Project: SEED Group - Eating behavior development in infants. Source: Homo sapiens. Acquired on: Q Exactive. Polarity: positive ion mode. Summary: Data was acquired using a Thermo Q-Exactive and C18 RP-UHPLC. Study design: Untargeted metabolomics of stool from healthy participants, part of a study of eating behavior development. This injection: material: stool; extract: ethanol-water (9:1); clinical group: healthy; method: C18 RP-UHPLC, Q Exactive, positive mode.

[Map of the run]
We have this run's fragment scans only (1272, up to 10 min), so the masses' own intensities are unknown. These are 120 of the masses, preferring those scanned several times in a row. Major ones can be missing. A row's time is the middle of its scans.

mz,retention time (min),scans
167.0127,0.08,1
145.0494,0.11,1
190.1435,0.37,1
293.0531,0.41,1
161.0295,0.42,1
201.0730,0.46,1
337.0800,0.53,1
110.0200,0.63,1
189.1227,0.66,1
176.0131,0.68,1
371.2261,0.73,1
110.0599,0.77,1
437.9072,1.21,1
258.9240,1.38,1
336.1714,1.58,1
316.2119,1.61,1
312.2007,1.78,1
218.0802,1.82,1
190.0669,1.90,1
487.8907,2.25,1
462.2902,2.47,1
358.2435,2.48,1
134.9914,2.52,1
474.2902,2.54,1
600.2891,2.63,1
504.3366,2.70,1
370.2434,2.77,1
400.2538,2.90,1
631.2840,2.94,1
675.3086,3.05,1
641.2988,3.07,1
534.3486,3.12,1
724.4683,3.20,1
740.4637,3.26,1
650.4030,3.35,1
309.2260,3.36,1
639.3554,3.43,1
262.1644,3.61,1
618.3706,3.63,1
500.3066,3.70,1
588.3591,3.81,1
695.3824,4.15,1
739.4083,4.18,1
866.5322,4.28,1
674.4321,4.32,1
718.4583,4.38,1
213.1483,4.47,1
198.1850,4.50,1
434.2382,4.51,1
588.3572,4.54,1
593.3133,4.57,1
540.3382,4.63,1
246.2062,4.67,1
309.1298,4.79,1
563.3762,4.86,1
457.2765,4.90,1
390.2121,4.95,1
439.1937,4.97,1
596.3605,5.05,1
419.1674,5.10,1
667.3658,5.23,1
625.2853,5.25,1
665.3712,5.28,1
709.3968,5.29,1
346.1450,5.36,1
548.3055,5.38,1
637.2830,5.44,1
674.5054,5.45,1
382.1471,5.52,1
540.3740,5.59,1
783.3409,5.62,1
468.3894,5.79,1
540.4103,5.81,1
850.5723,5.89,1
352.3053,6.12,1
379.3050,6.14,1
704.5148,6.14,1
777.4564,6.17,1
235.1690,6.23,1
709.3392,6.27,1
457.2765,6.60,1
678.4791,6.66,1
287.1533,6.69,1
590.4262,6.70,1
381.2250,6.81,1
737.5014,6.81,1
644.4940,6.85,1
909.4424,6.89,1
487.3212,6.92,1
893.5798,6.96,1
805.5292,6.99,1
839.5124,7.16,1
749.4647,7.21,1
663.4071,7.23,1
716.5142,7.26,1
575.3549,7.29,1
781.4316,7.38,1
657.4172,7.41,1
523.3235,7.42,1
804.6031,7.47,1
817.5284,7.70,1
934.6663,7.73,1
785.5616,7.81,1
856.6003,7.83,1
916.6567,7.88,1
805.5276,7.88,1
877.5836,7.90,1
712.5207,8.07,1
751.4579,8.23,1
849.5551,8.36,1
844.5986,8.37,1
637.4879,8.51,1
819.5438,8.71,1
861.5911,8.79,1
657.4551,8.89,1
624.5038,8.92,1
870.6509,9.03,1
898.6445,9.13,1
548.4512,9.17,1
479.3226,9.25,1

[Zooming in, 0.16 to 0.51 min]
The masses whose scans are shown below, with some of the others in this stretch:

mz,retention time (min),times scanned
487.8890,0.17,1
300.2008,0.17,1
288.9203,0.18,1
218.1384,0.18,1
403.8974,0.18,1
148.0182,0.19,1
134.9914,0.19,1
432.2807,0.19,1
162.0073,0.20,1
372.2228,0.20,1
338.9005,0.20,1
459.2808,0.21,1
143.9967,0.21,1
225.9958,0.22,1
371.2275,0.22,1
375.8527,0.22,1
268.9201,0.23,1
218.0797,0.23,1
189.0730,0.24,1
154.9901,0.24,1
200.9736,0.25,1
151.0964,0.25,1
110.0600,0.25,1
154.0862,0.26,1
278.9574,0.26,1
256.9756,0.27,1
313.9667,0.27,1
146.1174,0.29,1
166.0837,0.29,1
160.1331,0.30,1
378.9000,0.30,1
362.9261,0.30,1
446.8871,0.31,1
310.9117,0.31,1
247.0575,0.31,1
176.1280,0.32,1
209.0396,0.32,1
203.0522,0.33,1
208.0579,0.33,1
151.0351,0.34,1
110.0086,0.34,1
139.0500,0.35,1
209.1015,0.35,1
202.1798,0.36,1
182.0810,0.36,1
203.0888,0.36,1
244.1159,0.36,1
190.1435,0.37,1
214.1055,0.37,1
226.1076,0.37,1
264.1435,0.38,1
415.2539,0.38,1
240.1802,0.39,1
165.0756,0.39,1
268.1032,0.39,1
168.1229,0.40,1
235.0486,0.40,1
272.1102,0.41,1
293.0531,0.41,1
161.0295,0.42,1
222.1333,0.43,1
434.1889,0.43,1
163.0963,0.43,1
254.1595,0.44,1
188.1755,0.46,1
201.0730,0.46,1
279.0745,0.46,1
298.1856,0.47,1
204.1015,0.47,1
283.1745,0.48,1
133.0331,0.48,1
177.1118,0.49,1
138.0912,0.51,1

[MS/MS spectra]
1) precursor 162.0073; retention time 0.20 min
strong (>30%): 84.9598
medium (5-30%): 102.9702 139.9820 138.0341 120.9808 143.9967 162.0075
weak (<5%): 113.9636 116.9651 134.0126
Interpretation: Likely metal adduct ion. Confidence 0.64.

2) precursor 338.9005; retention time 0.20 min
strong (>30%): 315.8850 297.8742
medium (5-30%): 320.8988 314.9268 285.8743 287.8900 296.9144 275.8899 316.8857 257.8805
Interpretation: Likely inorganic or metal-containing ion. Confidence 0.80.

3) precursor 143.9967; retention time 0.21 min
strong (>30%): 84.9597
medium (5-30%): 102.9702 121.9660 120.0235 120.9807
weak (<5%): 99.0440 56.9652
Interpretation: Likely inorganic or metal-containing ion. Confidence 0.80.

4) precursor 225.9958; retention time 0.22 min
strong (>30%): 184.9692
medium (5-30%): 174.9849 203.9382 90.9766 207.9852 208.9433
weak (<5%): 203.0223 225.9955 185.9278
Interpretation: Likely inorganic or metal-containing ion. Confidence 0.80.

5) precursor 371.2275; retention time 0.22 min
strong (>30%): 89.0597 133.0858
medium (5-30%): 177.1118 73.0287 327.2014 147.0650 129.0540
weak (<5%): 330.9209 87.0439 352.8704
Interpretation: Likely Octaethylene glycol, OCCOCCOCCOCCOCCOCCOCCOCCO (C16H34O9, [M+H]+). Confidence 0.89. Class: Organooxygen compounds.
Fragment ions: m/z 73.0287 C3H5O2+; m/z 87.0439 C4H7O2+; m/z 89.0597 C4H9O2+ (piece *CCOCCO); m/z 129.0540 C6H9O3+; m/z 147.0650 C6H11O4+; m/z 177.1118 C8H17O4+ (piece *CCOCCOCCOCCO); m/z 327.2014 C14H31O8+ (loss of C2H4O)
Structure candidates for C16H34O9 [M+H]+, most likely first: 89% Octaethylene glycol, OCCOCCOCCOCCOCCOCCOCCOCCO; 11% none of these

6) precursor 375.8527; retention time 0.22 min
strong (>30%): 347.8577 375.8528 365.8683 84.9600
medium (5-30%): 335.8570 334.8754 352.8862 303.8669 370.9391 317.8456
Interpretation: Likely inorganic or metal-containing ion. Confidence 0.80.

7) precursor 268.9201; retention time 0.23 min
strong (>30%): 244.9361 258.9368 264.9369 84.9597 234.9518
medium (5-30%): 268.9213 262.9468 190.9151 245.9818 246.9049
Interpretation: Likely inorganic or metal-containing ion. Confidence 0.80.

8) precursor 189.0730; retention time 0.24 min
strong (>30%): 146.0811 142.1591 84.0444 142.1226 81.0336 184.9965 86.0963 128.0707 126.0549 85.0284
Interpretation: Fragments with one fitting formula: 84.0444 C4H6NO+. No confident formula. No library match.

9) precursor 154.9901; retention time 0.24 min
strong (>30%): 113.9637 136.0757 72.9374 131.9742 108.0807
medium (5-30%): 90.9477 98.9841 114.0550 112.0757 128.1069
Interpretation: Probably not a sample metabolite as such: iron adduct ion, FeC4H7N2O+. Confidence 0.95.

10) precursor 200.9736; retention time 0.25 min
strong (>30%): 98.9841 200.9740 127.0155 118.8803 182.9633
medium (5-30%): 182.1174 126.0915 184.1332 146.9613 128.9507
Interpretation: Neutral losses: H2O to 182.9633. No confident formula. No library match.

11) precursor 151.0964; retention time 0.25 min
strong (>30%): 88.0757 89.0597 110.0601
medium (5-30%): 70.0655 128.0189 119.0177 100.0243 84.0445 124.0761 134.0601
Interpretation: Fragments with one fitting formula: 89.0597 C4H9O2+, 88.0757 C4H10NO+, 70.0655 C4H8N+. No confident formula. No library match.

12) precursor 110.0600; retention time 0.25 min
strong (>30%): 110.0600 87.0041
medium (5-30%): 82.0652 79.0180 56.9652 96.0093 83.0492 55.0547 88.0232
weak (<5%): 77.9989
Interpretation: Tentative composition C6H8NO+. A better scan would help confirm this.

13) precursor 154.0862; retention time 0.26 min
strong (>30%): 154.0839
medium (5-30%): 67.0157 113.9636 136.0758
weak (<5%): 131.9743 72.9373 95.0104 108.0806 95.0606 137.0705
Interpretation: Neutral losses: H2O to 136.0758, CH2O2 to 108.0806. Fragments with one fitting formula: 136.0758 C8H10NO+, 108.0806 C7H10N+, 95.0606 C5H7N2+. No confident formula. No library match.

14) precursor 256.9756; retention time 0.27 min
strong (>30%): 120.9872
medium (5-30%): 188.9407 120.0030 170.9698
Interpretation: Likely inorganic or metal-containing ion. Confidence 0.65.

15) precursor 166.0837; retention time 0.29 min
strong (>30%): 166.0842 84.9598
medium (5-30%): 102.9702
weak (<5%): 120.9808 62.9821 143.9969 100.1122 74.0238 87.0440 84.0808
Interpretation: Tentative composition C7H13NNaO2+. Another ion of the same compound would help confirm this.

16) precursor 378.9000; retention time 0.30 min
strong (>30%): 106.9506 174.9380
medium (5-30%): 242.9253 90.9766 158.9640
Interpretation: Likely inorganic or metal-containing ion. Confidence 0.80.

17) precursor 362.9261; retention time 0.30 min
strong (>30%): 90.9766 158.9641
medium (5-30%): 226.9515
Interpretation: Likely salt cluster ion. Confidence 0.94.

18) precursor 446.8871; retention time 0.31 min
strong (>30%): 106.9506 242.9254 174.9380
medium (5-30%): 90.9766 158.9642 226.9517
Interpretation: Likely inorganic or metal-containing ion. Confidence 0.80.

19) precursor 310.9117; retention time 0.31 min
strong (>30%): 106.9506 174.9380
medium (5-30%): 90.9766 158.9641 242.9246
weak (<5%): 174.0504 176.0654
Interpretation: Likely inorganic or metal-containing ion. Confidence 0.80.

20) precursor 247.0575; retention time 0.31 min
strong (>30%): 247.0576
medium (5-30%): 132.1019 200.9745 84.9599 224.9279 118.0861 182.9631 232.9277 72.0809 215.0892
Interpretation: Fragments with one fitting formula: 118.0861 C5H12NO2+, 72.0809 C4H10N+. No confident formula. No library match.

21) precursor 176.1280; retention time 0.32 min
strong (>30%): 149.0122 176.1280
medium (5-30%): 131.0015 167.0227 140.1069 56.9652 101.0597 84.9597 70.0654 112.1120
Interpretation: C8H18NO3+; most likely C8H17NO3 as [M+H]+. No structure assigned. Much of the strong signal is not assigned to this ion.

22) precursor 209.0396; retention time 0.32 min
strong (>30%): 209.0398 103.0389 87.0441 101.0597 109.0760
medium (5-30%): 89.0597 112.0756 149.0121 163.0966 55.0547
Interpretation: Fragments with one fitting formula: 55.0547 C4H7+. No confident formula. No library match.

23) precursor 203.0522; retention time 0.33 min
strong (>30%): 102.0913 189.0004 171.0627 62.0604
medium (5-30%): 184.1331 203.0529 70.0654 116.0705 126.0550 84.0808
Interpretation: Fragments with one fitting formula: 126.0550 C6H8NO2+. No confident formula. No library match.

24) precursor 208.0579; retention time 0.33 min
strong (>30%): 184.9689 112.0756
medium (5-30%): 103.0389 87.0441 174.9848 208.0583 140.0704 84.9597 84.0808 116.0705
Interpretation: Ion formula C8H11NNaO4+; adduct and structure open. Another ion of the same compound would help confirm this. Confidence 0.98.
Fragment ions: m/z 84.0808 C5H10N+; m/z 87.0441 C4H7O2+; m/z 103.0389 C4H7O3+; m/z 112.0756 C6H10NO+ (loss of C2HNaO3); m/z 116.0705 C5H10NO2+ (loss of C3HNaO2); m/z 140.0704 C7H10NO2+ (loss of CHNaO2); m/z 208.0583 C8H11NNaO4+ precursor

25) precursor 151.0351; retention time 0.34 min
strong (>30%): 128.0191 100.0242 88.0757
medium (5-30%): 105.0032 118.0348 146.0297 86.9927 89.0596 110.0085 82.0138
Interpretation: Probably not a sample metabolite as such: magnesium adduct ion, MgC5H7N2O2+. Confidence 0.79.

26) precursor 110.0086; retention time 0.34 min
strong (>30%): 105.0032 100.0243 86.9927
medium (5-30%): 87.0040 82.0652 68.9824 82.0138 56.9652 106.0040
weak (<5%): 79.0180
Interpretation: Probably not a sample metabolite as such: magnesium adduct ion, MgC3H4NO2+. Confidence 0.96.

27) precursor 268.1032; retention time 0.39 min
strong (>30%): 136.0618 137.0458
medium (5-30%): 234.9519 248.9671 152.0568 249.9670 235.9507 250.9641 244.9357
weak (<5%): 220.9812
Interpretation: Tentatively Adenosine, Nc1ncnc2c1ncn2C1OC(CO)C(O)C1O (C10H13N5O4, [M+H]+). Confidence 0.56.
Fragment ions: m/z 136.0618 C5H6N5+; m/z 137.0458 C5H5N4O+; m/z 152.0568 C5H6N5O+
Structure candidates for C10H13N5O4 [M+H]+, most likely first: 56% Adenosine, Nc1ncnc2c1ncn2C1OC(CO)C(O)C1O; 3% NC1(n2cnc3c(=O)[nH]cnc32)OC(CO)CC1O; 3% Nc1nncc2c1ncn2C1OC(CO)C(O)C1O; 3% 2-(6-aminopurin-9-yl)-5-methoxyoxolane-3,4-diol, COC1OC(n2cnc3c(N)ncnc32)C(O)C1O; 35% none of these

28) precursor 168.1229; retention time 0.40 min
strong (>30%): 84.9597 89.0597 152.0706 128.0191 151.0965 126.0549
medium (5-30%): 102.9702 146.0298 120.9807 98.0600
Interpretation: C6H18NO4+; most likely C6H14O4 as [M+NH4]+. No structure assigned. Much of the strong signal is not assigned to this ion.

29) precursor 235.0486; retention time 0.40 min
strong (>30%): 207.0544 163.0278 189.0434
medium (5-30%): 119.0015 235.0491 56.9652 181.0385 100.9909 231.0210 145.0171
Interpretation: Likely metal adduct ion. Confidence 0.90.

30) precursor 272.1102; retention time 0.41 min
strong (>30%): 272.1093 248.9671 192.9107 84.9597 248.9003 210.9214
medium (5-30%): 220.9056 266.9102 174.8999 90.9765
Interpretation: Tentative composition C10H19NNaO6+. A better scan would help confirm this. Much of the strong signal is not assigned to this ion.

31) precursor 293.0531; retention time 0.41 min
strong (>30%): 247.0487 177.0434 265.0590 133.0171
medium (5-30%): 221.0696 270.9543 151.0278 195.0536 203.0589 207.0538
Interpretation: Probably not a sample metabolite as such: calcium adduct ion, CaC9H17O8+. Confidence 0.74.

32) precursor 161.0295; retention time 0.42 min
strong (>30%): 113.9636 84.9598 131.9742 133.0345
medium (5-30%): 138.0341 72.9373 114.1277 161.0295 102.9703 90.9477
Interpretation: Likely inorganic or metal-containing ion. Confidence 0.80.

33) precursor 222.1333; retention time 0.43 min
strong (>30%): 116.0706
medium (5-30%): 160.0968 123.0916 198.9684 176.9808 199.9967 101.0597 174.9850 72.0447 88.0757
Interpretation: Tentative composition C9H20NO5+. A better scan would help confirm this. Confidence 0.81.
Fragment ions: m/z 72.0447 C3H6NO+; m/z 88.0757 C4H10NO+; m/z 101.0597 C5H9O2+; m/z 116.0706 C5H10NO2+; m/z 160.0968 C7H14NO3+ (loss of C2H6O2)

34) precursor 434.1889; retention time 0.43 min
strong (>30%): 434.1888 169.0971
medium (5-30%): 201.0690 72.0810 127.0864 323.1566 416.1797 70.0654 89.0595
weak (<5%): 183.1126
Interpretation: C17H32N5O4S2+; most likely C17H31N5O4S2 as [M+H]+. No structure assigned. Confidence 0.85.
Fragment ions: m/z 70.0654 C4H8N+; m/z 72.0810 C4H10N+; m/z 127.0864 C6H11N2O+; m/z 169.0971 C8H13N2O2+; m/z 183.1126 C9H15N2O2+; m/z 323.1566 C12H27N4O2S2+; m/z 416.1797 C17H30N5O3S2+ (loss of H2O); m/z 434.1888 C17H32N5O4S2+ precursor

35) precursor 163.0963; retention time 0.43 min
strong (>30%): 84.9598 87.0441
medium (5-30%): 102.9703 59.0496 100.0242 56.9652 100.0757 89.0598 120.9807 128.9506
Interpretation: C7H15O4+; most likely C7H14O4 as [M+H]+. No structure assigned. Much of the strong signal is not assigned to this ion.

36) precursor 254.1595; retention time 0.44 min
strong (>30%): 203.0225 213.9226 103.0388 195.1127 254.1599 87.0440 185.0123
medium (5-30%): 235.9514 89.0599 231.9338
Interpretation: Ion formula C10H24NO6+; adduct and structure open. A better scan would help confirm this.

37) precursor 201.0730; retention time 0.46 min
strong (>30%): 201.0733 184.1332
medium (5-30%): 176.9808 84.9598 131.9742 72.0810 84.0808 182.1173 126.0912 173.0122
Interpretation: No confident formula. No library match.

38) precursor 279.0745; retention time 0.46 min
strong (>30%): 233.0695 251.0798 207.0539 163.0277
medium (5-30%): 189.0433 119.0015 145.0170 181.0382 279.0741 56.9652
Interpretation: Likely metal adduct ion. Confidence 0.60.

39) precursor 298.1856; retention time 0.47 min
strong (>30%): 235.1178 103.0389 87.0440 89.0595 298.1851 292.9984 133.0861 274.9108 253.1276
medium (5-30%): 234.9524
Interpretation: Tentative composition C12H28NO7+. Confidence 0.60.
Fragment ions: m/z 87.0440 C4H7O2+; m/z 89.0595 C4H9O2+; m/z 103.0389 C4H7O3+; m/z 235.1178 C10H19O6+; m/z 253.1276 C10H21O7+ (loss of C2H7N); m/z 298.1851 C12H28NO7+ precursor

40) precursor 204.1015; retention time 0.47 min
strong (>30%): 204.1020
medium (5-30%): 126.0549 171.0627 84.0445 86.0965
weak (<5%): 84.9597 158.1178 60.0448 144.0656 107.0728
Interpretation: Tentative composition C12H14NO2+.

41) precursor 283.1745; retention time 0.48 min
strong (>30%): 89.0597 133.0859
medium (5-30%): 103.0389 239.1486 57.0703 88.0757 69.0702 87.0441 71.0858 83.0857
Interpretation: Tentatively Hexaethylene glycol, OCCOCCOCCOCCOCCOCCO (C12H26O7, [M+H]+). Confidence 0.69.
Fragment ions: m/z 57.0703 C4H9+; m/z 69.0702 C5H9+; m/z 71.0858 C5H11+; m/z 83.0857 C6H11+; m/z 87.0441 C4H7O2+; m/z 89.0597 C4H9O2+; m/z 103.0389 C4H7O3+; m/z 239.1486 C10H23O6+ (loss of C2H4O)
Structure candidates for C12H26O7 [M+H]+, most likely first: 69% Hexaethylene glycol, OCCOCCOCCOCCOCCOCCO; 31% none of these

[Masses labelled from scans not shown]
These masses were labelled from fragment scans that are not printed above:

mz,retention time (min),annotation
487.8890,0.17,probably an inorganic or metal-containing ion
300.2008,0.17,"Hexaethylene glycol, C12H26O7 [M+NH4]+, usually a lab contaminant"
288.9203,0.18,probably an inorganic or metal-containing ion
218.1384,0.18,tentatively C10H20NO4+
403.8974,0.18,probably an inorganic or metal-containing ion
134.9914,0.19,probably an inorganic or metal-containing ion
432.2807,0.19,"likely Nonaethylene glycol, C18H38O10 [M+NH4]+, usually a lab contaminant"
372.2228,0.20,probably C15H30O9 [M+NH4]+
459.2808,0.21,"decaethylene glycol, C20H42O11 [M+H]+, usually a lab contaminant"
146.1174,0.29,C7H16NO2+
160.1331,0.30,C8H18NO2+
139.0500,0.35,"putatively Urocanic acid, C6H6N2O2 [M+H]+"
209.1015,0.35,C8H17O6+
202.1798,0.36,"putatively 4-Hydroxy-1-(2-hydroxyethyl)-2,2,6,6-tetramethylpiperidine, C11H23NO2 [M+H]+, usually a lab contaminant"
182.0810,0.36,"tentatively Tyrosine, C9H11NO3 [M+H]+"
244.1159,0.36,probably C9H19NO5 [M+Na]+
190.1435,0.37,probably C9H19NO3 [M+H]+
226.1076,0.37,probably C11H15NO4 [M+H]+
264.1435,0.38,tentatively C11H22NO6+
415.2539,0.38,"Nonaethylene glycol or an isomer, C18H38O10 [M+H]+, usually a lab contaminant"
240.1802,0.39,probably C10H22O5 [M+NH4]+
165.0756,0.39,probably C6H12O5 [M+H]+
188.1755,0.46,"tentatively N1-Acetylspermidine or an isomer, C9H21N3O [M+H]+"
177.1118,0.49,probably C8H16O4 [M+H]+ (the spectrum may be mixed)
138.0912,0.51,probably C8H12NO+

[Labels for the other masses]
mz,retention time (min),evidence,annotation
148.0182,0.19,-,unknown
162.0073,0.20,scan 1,probably a metal adduct ion
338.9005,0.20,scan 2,probably an inorganic or metal-containing ion
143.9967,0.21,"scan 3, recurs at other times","probably an inorganic or metal-containing ion (perhaps background, or a peak's tail)"
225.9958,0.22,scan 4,probably an inorganic or metal-containing ion
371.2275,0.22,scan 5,"likely Octaethylene glycol, C16H34O9 [M+H]+, usually a lab contaminant"
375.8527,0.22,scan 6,probably an inorganic or metal-containing ion
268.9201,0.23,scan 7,probably an inorganic or metal-containing ion
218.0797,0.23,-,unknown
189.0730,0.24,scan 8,unknown
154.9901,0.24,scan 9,probably an iron adduct ion
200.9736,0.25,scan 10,unknown
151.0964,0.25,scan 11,unknown
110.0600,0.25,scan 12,tentatively C6H8NO+
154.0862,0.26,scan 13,unknown
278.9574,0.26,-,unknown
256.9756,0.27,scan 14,probably an inorganic or metal-containing ion
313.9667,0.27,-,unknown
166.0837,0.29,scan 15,tentatively C7H13NNaO2+
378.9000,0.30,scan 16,probably an inorganic or metal-containing ion
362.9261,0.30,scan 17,probably a salt cluster ion
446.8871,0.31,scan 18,probably an inorganic or metal-containing ion
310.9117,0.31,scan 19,probably an inorganic or metal-containing ion
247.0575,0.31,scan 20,unknown
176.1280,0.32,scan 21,probably C8H17NO3 [M+H]+ (the spectrum may be mixed)
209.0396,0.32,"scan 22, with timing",probably [M+2Na-H]+ of the molecule that gives 165.0756 (C6H12O5)
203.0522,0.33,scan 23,unknown
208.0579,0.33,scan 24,probably C8H11NNaO4+
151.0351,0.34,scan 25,probably a magnesium adduct ion
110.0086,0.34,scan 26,probably a magnesium adduct ion
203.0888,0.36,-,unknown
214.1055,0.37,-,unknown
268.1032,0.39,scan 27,"tentatively Adenosine, C10H13N5O4 [M+H]+"
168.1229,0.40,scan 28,probably C6H14O4 [M+NH4]+ (the spectrum may be mixed)
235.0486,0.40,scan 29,probably a metal adduct ion
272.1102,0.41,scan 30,tentatively C10H19NNaO6+ (the spectrum may be mixed)
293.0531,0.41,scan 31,probably a calcium adduct ion
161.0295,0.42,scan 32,probably an inorganic or metal-containing ion
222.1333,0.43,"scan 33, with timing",probably [M+H]+ of the molecule that gives 244.1159 (C9H19NO5)
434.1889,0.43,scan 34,probably C17H31N5O4S2 [M+H]+
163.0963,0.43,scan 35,probably C7H14O4 [M+H]+ (the spectrum may be mixed)
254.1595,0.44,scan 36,probably C10H24NO6+
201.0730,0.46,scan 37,unknown
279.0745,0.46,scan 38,probably a metal adduct ion
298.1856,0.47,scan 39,tentatively C12H28NO7+
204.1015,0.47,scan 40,tentatively C12H14NO2+
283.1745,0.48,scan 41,"tentatively Hexaethylene glycol, C12H26O7 [M+H]+, usually a lab contaminant"
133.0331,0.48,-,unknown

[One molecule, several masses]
- At 0.36 min, 2 masses probably come from one molecule, C9H19NO5: 244.1159 [M+Na]+ and 222.1333 [M+H]+.
- At 0.39 min, 2 masses probably come from one molecule, C6H12O5: 165.0756 [M+H]+ and 209.0396 [M+2Na-H]+.